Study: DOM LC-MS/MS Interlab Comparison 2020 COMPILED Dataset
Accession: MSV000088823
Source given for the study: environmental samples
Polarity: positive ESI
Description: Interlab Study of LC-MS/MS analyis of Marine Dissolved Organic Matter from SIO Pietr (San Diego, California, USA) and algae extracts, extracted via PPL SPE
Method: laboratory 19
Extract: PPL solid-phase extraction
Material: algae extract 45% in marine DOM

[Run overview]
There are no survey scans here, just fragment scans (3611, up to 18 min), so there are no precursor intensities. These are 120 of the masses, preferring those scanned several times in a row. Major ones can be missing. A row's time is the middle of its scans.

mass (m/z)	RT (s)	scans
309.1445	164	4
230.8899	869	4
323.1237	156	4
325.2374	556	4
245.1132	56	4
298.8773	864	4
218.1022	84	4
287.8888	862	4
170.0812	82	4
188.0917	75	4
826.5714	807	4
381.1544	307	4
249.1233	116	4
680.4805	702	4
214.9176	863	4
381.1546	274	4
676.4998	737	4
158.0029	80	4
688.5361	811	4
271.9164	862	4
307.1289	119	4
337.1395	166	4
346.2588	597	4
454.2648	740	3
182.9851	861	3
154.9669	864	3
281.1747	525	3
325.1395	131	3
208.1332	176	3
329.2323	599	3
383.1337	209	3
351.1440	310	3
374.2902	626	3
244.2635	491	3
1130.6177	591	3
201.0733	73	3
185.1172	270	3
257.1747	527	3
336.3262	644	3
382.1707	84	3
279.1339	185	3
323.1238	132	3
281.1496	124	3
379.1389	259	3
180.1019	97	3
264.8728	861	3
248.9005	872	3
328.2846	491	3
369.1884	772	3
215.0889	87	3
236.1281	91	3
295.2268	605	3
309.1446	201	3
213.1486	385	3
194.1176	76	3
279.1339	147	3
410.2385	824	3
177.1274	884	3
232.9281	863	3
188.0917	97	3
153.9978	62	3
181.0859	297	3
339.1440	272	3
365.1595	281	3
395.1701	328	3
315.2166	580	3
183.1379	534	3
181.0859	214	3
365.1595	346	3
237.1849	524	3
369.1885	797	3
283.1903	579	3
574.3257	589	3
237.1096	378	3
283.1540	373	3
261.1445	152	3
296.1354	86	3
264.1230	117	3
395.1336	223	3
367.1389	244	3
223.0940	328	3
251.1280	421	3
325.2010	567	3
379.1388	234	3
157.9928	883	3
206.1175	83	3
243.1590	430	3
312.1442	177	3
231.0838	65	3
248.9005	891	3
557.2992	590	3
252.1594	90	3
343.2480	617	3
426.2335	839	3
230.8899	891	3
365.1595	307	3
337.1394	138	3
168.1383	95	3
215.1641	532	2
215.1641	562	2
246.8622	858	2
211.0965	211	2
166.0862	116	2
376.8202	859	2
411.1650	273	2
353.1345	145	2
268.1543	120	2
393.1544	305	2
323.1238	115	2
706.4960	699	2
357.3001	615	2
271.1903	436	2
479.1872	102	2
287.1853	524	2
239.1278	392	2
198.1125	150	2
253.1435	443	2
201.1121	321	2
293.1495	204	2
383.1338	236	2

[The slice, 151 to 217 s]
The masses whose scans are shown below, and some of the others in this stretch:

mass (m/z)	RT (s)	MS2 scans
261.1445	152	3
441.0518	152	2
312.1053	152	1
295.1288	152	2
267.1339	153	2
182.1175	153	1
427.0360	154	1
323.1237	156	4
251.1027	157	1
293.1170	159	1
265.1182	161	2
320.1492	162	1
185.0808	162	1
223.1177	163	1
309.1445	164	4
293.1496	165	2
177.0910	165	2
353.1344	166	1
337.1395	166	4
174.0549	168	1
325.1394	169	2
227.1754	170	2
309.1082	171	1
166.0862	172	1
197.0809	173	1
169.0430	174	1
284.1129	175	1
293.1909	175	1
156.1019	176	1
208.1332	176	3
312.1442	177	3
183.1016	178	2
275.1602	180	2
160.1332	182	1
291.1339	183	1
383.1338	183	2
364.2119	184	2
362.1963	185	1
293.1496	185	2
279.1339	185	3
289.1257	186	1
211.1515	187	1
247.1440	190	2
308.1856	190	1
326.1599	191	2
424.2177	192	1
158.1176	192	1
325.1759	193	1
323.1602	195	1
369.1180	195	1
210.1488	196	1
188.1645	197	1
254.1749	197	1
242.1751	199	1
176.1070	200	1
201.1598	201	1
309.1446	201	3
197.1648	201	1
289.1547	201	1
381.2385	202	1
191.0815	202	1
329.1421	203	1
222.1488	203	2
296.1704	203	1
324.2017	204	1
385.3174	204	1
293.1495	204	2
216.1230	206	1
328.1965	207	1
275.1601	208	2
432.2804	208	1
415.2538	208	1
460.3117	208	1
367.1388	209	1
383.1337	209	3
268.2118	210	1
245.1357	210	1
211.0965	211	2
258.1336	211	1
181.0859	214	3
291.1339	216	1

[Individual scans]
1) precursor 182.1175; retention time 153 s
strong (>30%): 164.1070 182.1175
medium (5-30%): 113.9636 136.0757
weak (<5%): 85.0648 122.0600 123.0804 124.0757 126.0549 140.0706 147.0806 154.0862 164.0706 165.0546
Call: Likely formula C10H15NO2 ([M+H]+, ion C10H16NO2+). Confidence 0.83.
Annotated peaks:
  182.1175 C10H16NO2+ precursor
  164.1070 C10H14NO+
  154.0862 C8H12NO2+
  147.0806 C10H11O+
  140.0706 C7H10NO2+
  136.0757 C8H10NO+
  126.0549 C6H8NO2+
  124.0757 C7H10NO+
  122.0600 C7H8NO+
  85.0648 C5H9O+

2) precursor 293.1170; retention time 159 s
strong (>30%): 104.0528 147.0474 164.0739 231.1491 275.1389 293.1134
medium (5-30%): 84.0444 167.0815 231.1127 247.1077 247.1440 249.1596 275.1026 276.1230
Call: Reads as calcium adduct ion (CaC13H21N2O3+). Confidence 0.55.

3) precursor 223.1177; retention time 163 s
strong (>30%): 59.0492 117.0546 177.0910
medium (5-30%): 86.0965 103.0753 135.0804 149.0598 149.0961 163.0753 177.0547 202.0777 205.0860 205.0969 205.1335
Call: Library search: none. No formula scored well. Fragments with one fitting formula: 117.0546 C5H9O3+, 103.0753 C5H11O2+, 86.0965 C5H12N+, 59.0492 C3H7O+.

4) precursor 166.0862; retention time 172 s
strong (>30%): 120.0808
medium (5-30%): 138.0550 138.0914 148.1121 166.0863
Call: Composition C9H12NO2+; not identified further. Confidence 1.00. Class: Carboxylic acids and derivatives.
Annotated peaks:
  166.0863 C9H12NO2+ precursor
  138.0914 C8H12NO+
  138.0550 C7H8NO2+
  120.0808 C8H10N+

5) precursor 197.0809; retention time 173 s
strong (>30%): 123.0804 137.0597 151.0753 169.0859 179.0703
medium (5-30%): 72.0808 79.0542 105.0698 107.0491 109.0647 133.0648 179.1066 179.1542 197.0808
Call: Composition C10H13O4+; not identified further. Confidence 1.00.
Annotated peaks:
  197.0808 C10H13O4+ precursor
  179.0703 C10H11O3+
  169.0859 C9H13O3+
  151.0753 C9H11O2+
  137.0597 C8H9O2+
  133.0648 C9H9O+
  109.0647 C7H9O+
  107.0491 C7H7O+
  105.0698 C8H9+
  79.0542 C6H7+

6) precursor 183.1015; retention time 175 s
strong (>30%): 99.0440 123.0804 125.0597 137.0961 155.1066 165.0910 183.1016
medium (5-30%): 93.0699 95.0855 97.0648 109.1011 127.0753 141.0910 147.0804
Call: Composition C10H15O3+; not identified further. Confidence 1.00.
Annotated peaks:
  183.1016 C10H15O3+ precursor
  165.0910 C10H13O2+
  155.1066 C9H15O2+
  147.0804 C10H11O+
  141.0910 C8H13O2+
  127.0753 C7H11O2+
  125.0597 C7H9O2+
  109.1011 C8H13+
  99.0440 C5H7O2+
  97.0648 C6H9O+
  95.0855 C7H11+
  93.0699 C7H9+

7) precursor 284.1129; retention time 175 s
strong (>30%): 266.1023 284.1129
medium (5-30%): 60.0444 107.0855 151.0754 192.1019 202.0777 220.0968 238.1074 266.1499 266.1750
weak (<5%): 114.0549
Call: Likely formula C13H17NO6 ([M+H]+, ion C13H18NO6+). Confidence 0.84.
Annotated peaks:
  284.1129 C13H18NO6+ precursor
  266.1023 C13H16NO5+
  238.1074 C12H16NO4+
  220.0968 C12H14NO3+
  192.1019 C11H14NO2+
  151.0754 C9H11O2+
  114.0549 C5H8NO2+
  107.0855 C8H11+
  60.0444 C2H6NO+

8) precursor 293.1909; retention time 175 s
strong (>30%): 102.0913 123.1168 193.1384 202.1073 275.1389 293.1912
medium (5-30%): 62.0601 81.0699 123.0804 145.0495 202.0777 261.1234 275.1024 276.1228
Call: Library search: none. No formula scored well. Fragments with one fitting formula: 102.0913 C5H12NO+, 81.0699 C6H9+, 62.0601 C2H8NO+.

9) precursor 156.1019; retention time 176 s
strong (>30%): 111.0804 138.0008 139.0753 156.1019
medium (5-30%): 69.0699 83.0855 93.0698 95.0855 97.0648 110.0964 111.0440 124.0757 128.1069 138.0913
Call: Composition C8H14NO2+; not identified further. Confidence 0.99.
Annotated peaks:
  156.1019 C8H14NO2+ precursor
  139.0753 C8H11O2+
  138.0913 C8H12NO+
  128.1069 C7H14NO+
  124.0757 C7H10NO+
  111.0804 C7H11O+
  111.0440 C6H7O2+
  110.0964 C7H12N+
  97.0648 C6H9O+
  95.0855 C7H11+
  93.0698 C7H9+
  83.0855 C6H11+
  69.0699 C5H9+

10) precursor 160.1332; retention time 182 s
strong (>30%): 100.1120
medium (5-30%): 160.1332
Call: Composition C8H18NO2+; not identified further. Confidence 1.00. Class: Carboxylic acids and derivatives.
Annotated peaks:
  160.1332 C8H18NO2+ precursor
  100.1120 C6H14N+

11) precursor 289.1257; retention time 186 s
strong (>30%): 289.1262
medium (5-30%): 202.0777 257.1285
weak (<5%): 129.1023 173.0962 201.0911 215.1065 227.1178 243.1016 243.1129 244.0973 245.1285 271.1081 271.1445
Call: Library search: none. No formula scored well. Fragments with one fitting formula: 129.1023 C6H13N2O+.

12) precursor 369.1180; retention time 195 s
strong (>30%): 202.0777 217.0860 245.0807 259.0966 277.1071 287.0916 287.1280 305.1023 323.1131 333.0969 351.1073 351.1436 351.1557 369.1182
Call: Likely formula C17H20O9 ([M+H]+, ion C17H21O9+). Confidence 0.82.
Annotated peaks:
  369.1182 C17H21O9+ precursor
  351.1073 C17H19O8+
  333.0969 C17H17O7+
  323.1131 C16H19O7+
  305.1023 C16H17O6+
  287.0916 C16H15O5+
  277.1071 C15H17O5+
  259.0966 C15H15O4+
  245.0807 C14H13O4+
  217.0860 C13H13O3+

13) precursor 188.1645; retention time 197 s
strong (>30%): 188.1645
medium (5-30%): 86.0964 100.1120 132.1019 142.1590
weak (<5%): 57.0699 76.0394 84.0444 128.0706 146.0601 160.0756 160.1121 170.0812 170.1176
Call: Likely formula C10H21NO2 ([M+H]+, ion C10H22NO2+). Confidence 0.97. Class: Carboxylic acids and derivatives.
Chance of each structure for C10H21NO2 [M+H]+:
  2-(dibutylamino)acetic acid, CCCCN(CCCC)CC(=O)O, p=0.32
  none of these, p=0.68
Annotated peaks:
  188.1645 C10H22NO2+ precursor
  142.1590 C9H20N+
  132.1019 C6H14NO2+
  100.1120 C6H14N+
  86.0964 C5H12N+
  84.0444 C4H6NO+
  76.0394 C2H6NO2+
  57.0699 C4H9+

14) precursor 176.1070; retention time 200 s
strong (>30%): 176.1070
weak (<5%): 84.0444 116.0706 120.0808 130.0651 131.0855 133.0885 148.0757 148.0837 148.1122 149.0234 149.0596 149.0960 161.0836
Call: Composition C11H14NO+; not identified further. Confidence 0.99.
Annotated peaks:
  176.1070 C11H14NO+ precursor
  161.0836 C10H11NO+•
  149.0960 C10H13O+
  148.1122 C10H14N+
  148.0757 C9H10NO+
  131.0855 C10H11+
  130.0651 C9H8N+
  120.0808 C8H10N+
  84.0444 C4H6NO+

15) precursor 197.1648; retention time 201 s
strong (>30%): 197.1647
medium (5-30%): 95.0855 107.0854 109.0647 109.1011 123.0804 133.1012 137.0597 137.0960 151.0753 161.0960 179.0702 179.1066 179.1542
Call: Best ion formula, uncertain: C11H21N2O+. Confidence 0.65.
Annotated peaks:
  197.1647 C11H21N2O+ precursor
  179.1542 C11H19N2+
  133.1012 C10H13+
  109.1011 C8H13+
  109.0647 C7H9O+
  107.0854 C8H11+
  95.0855 C7H11+

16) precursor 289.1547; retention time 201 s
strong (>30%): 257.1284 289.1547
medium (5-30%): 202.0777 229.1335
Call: Tentatively COC(=O)c1ccc(C)cc1C1=NC(C)(C(C)C)C(=O)N1 or a related isomer (C16H20N2O3, [M+H]+). Confidence 0.66.
Chance of each structure for C16H20N2O3 [M+H]+:
  COC(=O)c1ccc(C)cc1C1=NC(C)(C(C)C)C(=O)N1, p=0.33
  Imazamethabenz methyl (meta), COC(=O)c1cc(C)ccc1C1=NC(C)(C(C)C)C(=O)N1, p=0.16
  Rollipyrrole, C=CC1=C(C)C(=O)NC1(C=C1NC(=O)C(CC)=C1C)OC, p=0.06
  CCC1=C(C)C(=O)NC1=Cc1[nH]c(C)c(C(=O)OC)c1C, p=0.04
  none of these, p=0.41
Annotated peaks:
  289.1547 C16H21N2O3+ precursor
  257.1284 C15H17N2O2+
  229.1335 C14H17N2O+

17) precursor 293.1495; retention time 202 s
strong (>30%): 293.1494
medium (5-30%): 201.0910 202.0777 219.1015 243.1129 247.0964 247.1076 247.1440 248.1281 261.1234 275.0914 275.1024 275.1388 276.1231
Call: Likely formula C15H20N2O4 ([M+H]+, ion C15H21N2O4+). Confidence 0.80.
Chance of each structure for C15H20N2O4 [M+H]+:
  Bripiodionen, CC(C)C1OC(=C2C(=O)C(CC(N)=O)N=C2O)C=CC1C, p=0.18
  Epiderstatin, CC1CC(C)C(O)=NC1=CC(=O)CC1CC(=O)N=C(O)C1, p=0.12
  none of these, p=0.70
Annotated peaks:
  293.1494 C15H21N2O4+ precursor
  276.1231 C15H18NO4+
  275.1388 C15H19N2O3+
  261.1234 C14H17N2O3+
  248.1281 C14H18NO3+
  247.1440 C14H19N2O2+
  247.1076 C13H15N2O3+
  247.0964 C14H15O4+
  243.1129 C14H15N2O2+
  219.1015 C13H15O3+
  201.0910 C13H13O2+

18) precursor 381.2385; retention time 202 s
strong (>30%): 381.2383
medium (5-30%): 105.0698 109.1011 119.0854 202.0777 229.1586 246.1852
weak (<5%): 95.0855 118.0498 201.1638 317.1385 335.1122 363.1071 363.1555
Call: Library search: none. Candidate ion formulas, none certain: C20H33N2O5+, score 0.41. Fragments with one fitting formula: 119.0854 C9H11+, 118.0498 C4H8NO3+, 109.1011 C8H13+, 105.0698 C8H9+, 95.0855 C7H11+.

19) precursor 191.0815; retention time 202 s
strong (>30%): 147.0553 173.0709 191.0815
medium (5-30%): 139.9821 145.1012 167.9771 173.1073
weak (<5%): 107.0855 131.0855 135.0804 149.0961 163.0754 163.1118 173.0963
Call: Likely formula C10H10N2O2 ([M+H]+, ion C10H11N2O2+). Confidence 0.86.
Chance of each structure for C10H10N2O2 [M+H]+:
  3-(2-Hydroxyethyl)quinazolin-4(3H)-one, O=c1c2ccccc2ncn1CCO, p=0.10
  2-[(1S)-1-hydroxyethyl]-1H-quinazolin-4-one, CC(O)c1nc(O)c2ccccc2n1, p=0.05
  none of these, p=0.85
Annotated peaks:
  191.0815 C10H11N2O2+ precursor
  173.0709 C10H9N2O+
  147.0553 C8H7N2O+
  135.0804 C9H11O+
  107.0855 C8H11+

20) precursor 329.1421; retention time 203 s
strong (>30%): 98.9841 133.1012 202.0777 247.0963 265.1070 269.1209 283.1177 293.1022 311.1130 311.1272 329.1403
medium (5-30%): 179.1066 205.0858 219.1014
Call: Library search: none. No formula scored well. Losses from the precursor: C2H4O2 to 269.1209. Fragments with one fitting formula: 133.1012 C10H13+.

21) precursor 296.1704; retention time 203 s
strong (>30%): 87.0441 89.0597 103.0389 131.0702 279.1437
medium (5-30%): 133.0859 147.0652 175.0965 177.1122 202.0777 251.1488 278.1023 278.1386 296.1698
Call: [M+NH4]+ of C12H22O7; best candidate, uncertain: 1,4,7,10,13,16-hexaoxacyclooctadecan-2-one, O=C1COCCOCCOCCOCCOCCO1. Confidence 0.64.
Chance of each structure for C12H22O7 [M+NH4]+:
  1,4,7,10,13,16-hexaoxacyclooctadecan-2-one, O=C1COCCOCCOCCOCCOCCO1, p=0.64
  none of these, p=0.36
Annotated peaks:
  296.1698 C12H26NO7+ precursor
  279.1437 C12H23O7+
  251.1488 C11H23O6+
  177.1122 C8H17O4+
  175.0965 C8H15O4+
  147.0652 C6H11O4+
  133.0859 C6H13O3+
  131.0702 C6H11O3+
  103.0389 C4H7O3+
  89.0597 C4H9O2+
  87.0441 C4H7O2+

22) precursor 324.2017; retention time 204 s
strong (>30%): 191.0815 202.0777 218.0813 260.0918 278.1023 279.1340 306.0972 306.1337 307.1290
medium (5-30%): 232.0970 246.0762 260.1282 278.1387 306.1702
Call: Best ion formula, uncertain: C14H30NO7+. Another ion of the same compound would help confirm this.

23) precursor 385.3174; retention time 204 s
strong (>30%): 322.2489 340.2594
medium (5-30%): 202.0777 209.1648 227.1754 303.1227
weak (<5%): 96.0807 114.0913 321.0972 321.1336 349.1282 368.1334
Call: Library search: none. Candidate ion formulas, none certain: C20H41N4O3+, score 0.37. Losses from the precursor: C2H7N to 340.2594.

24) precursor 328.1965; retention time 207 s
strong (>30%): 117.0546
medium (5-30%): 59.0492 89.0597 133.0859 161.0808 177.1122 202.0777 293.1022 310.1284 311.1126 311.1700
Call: Likely COC(=O)COCCOCCOCCOCCOCCO (C13H26O8, [M+NH4]+). Confidence 0.70. Class: Carboxylic acids and derivatives.
Chance of each structure for C13H26O8 [M+NH4]+:
  COC(=O)COCCOCCOCCOCCOCCO, p=0.70
  none of these, p=0.30
Annotated peaks:
  311.1700 C13H27O8+
  177.1122 C8H17O4+ from *CCOCCOCCOCCO
  161.0808 C7H13O4+
  133.0859 C6H13O3+ from *CCOCCOCCO
  117.0546 C5H9O3+
  89.0597 C4H9O2+ from *CCOCCO
  59.0492 C3H7O+

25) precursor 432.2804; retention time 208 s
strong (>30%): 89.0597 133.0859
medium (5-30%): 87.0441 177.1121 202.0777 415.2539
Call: Likely Nonaethylene glycol, OCCOCCOCCOCCOCCOCCOCCOCCOCCO (C18H38O10, [M+NH4]+). Confidence 0.87. Class: Organooxygen compounds.
Chance of each structure for C18H38O10 [M+NH4]+:
  Nonaethylene glycol, OCCOCCOCCOCCOCCOCCOCCOCCOCCO, p=0.87
  none of these, p=0.13
Annotated peaks:
  415.2539 C18H39O10+
  177.1121 C8H17O4+ from *CCOCCOCCOCCO
  133.0859 C6H13O3+ from *CCOCCOCCO
  89.0597 C4H9O2+ from *CCOCCO
  87.0441 C4H7O2+

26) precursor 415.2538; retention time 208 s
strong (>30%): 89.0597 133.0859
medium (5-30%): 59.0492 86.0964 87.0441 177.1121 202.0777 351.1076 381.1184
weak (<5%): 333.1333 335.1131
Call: Comes out with scan 25, and together they fit one molecule, C18H38O10, as [M+NH4]+ there and [M+H]+ here. Likely Nonaethylene glycol, OCCOCCOCCOCCOCCOCCOCCOCCOCCO (C18H38O10, [M+H]+). A better scan would help confirm this. Confidence 0.77.
Chance of each structure for C18H38O10 [M+H]+:
  Nonaethylene glycol, OCCOCCOCCOCCOCCOCCOCCOCCOCCO, p=0.77
  none of these, p=0.23
Annotated peaks:
  177.1121 C8H17O4+ from *CCOCCOCCOCCO
  133.0859 C6H13O3+ from *CCOCCOCCO
  89.0597 C4H9O2+ from *CCOCCO
  87.0441 C4H7O2+
  59.0492 C3H7O+

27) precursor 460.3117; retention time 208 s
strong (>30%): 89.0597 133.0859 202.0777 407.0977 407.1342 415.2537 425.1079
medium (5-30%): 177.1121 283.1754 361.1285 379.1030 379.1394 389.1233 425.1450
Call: Best ion formula, uncertain: C20H46NO10+. A better scan would help confirm this.

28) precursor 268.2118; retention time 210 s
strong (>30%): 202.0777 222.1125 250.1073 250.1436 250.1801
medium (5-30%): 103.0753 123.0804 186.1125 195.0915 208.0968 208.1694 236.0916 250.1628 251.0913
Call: Best ion formula, uncertain: C12H30NO5+. A better scan would help confirm this.

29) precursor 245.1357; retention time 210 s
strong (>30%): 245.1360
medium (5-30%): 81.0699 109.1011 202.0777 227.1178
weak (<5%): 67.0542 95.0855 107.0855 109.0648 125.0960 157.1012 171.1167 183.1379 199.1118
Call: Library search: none. No formula scored well. Fragments with one fitting formula: 171.1167 C13H15+, 157.1012 C12H13+, 109.1011 C8H13+, 107.0855 C8H11+, 95.0855 C7H11+, 81.0699 C6H9+, 67.0542 C5H7+.

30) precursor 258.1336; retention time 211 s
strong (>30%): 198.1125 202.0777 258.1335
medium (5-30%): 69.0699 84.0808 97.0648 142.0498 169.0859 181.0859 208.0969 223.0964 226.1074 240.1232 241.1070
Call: Composition C12H20NO5+; not identified further. Confidence 0.99. Class: Carboxylic acids and derivatives.
Annotated peaks:
  258.1335 C12H20NO5+ precursor
  241.1070 C12H17O5+
  240.1232 C12H18NO4+
  226.1074 C11H16NO4+
  223.0964 C12H15O4+
  208.0969 C11H14NO3+
  198.1125 C10H16NO3+
  181.0859 C10H13O3+
  169.0859 C9H13O3+
  142.0498 C6H8NO3+
  97.0648 C6H9O+
  84.0808 C5H10N+
  69.0699 C5H9+

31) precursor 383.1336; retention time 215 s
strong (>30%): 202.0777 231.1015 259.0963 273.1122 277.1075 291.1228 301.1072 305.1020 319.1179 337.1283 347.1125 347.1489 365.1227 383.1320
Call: Composition C18H23O9+; not identified further. Confidence 1.00.
Annotated peaks:
  383.1320 C18H23O9+ precursor
  365.1227 C18H21O8+
  347.1125 C18H19O7+
  337.1283 C17H21O7+
  319.1179 C17H19O6+
  305.1020 C16H17O6+
  301.1072 C17H17O5+
  291.1228 C16H19O5+
  277.1075 C15H17O5+
  273.1122 C16H17O4+
  259.0963 C15H15O4+
  231.1015 C14H15O3+

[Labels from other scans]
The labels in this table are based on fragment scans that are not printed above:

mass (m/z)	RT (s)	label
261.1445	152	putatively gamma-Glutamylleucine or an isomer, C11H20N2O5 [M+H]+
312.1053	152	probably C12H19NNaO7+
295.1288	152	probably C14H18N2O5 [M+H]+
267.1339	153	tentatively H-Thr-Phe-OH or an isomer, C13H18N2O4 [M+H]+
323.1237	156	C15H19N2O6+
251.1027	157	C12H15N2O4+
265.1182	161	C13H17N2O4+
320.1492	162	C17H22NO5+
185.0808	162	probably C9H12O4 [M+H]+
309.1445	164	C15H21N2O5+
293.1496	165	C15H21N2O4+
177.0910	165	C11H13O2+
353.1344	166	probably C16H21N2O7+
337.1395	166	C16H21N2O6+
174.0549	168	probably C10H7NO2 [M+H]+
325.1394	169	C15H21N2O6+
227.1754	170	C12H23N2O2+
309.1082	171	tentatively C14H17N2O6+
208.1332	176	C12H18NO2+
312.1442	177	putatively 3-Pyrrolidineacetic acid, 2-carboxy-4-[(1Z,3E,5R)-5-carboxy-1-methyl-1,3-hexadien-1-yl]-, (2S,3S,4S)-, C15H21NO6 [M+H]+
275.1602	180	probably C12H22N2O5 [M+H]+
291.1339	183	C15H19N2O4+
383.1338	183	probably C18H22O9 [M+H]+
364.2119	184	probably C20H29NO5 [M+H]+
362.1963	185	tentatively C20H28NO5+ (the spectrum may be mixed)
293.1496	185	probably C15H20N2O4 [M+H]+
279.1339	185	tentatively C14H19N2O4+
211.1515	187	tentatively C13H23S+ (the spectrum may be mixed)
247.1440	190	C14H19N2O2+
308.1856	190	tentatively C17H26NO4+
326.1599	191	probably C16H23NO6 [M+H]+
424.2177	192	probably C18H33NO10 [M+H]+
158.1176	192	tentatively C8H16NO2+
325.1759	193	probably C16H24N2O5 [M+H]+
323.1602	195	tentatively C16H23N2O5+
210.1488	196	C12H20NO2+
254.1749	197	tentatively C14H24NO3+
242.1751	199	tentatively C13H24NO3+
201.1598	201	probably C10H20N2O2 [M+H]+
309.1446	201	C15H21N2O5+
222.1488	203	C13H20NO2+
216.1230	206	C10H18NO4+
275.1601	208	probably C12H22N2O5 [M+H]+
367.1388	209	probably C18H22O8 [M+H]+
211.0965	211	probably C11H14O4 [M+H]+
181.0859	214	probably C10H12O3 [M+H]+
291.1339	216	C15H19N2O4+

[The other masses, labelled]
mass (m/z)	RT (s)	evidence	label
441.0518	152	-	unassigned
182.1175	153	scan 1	probably C10H15NO2 [M+H]+
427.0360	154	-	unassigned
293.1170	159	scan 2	probably a calcium adduct ion
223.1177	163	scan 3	unassigned
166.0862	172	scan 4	C9H12NO2+
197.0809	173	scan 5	C10H13O4+
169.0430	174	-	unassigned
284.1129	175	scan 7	probably C13H17NO6 [M+H]+
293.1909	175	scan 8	unassigned
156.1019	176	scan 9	C8H14NO2+
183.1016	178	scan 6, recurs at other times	C10H15O3+ (perhaps background, or a peak's tail)
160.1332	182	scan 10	C8H18NO2+
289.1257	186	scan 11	unassigned
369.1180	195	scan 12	probably C17H20O9 [M+H]+
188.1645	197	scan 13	probably C10H21NO2 [M+H]+
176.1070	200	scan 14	C11H14NO+
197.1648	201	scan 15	tentatively C11H21N2O+
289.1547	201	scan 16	tentatively COC(=O)c1ccc(C)cc1C1=NC(C)(C(C)C)C(=O)N1 or an isomer, C16H20N2O3 [M+H]+
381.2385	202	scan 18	unassigned
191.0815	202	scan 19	probably C10H10N2O2 [M+H]+
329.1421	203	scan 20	unassigned
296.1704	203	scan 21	tentatively 1,4,7,10,13,16-hexaoxacyclooctadecan-2-one, C12H22O7 [M+NH4]+, usually a lab contaminant
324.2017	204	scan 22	tentatively C14H30NO7+
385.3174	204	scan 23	unassigned
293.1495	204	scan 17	probably C15H20N2O4 [M+H]+
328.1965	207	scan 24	likely COC(=O)COCCOCCOCCOCCOCCO, C13H26O8 [M+NH4]+, usually a lab contaminant
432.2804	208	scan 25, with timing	probably [M+NH4]+ of the molecule that gives 415.2538 (likely Nonaethylene glycol), usually a lab contaminant
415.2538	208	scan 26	likely Nonaethylene glycol, C18H38O10 [M+H]+, usually a lab contaminant
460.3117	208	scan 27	tentatively C20H46NO10+, in a PEG-type series, so probably a contaminant
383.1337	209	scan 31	C18H23O9+
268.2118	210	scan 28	tentatively C12H30NO5+
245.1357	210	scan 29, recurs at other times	unassigned (perhaps background, or a peak's tail)
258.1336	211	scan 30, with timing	probably [M+H-NH3]+ of the molecule that gives 275.1601 (C12H22N2O5)

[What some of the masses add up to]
- At 208 s, 2 masses probably come from one molecule, C12H22N2O5: 275.1601 [M+H]+ and 258.1336 [M+H-NH3]+.
- At 208 s, 2 masses probably come from one molecule, likely Nonaethylene glycol (C18H38O10), usually a lab contaminant: 415.2538 [M+H]+ and 432.2804 [M+NH4]+.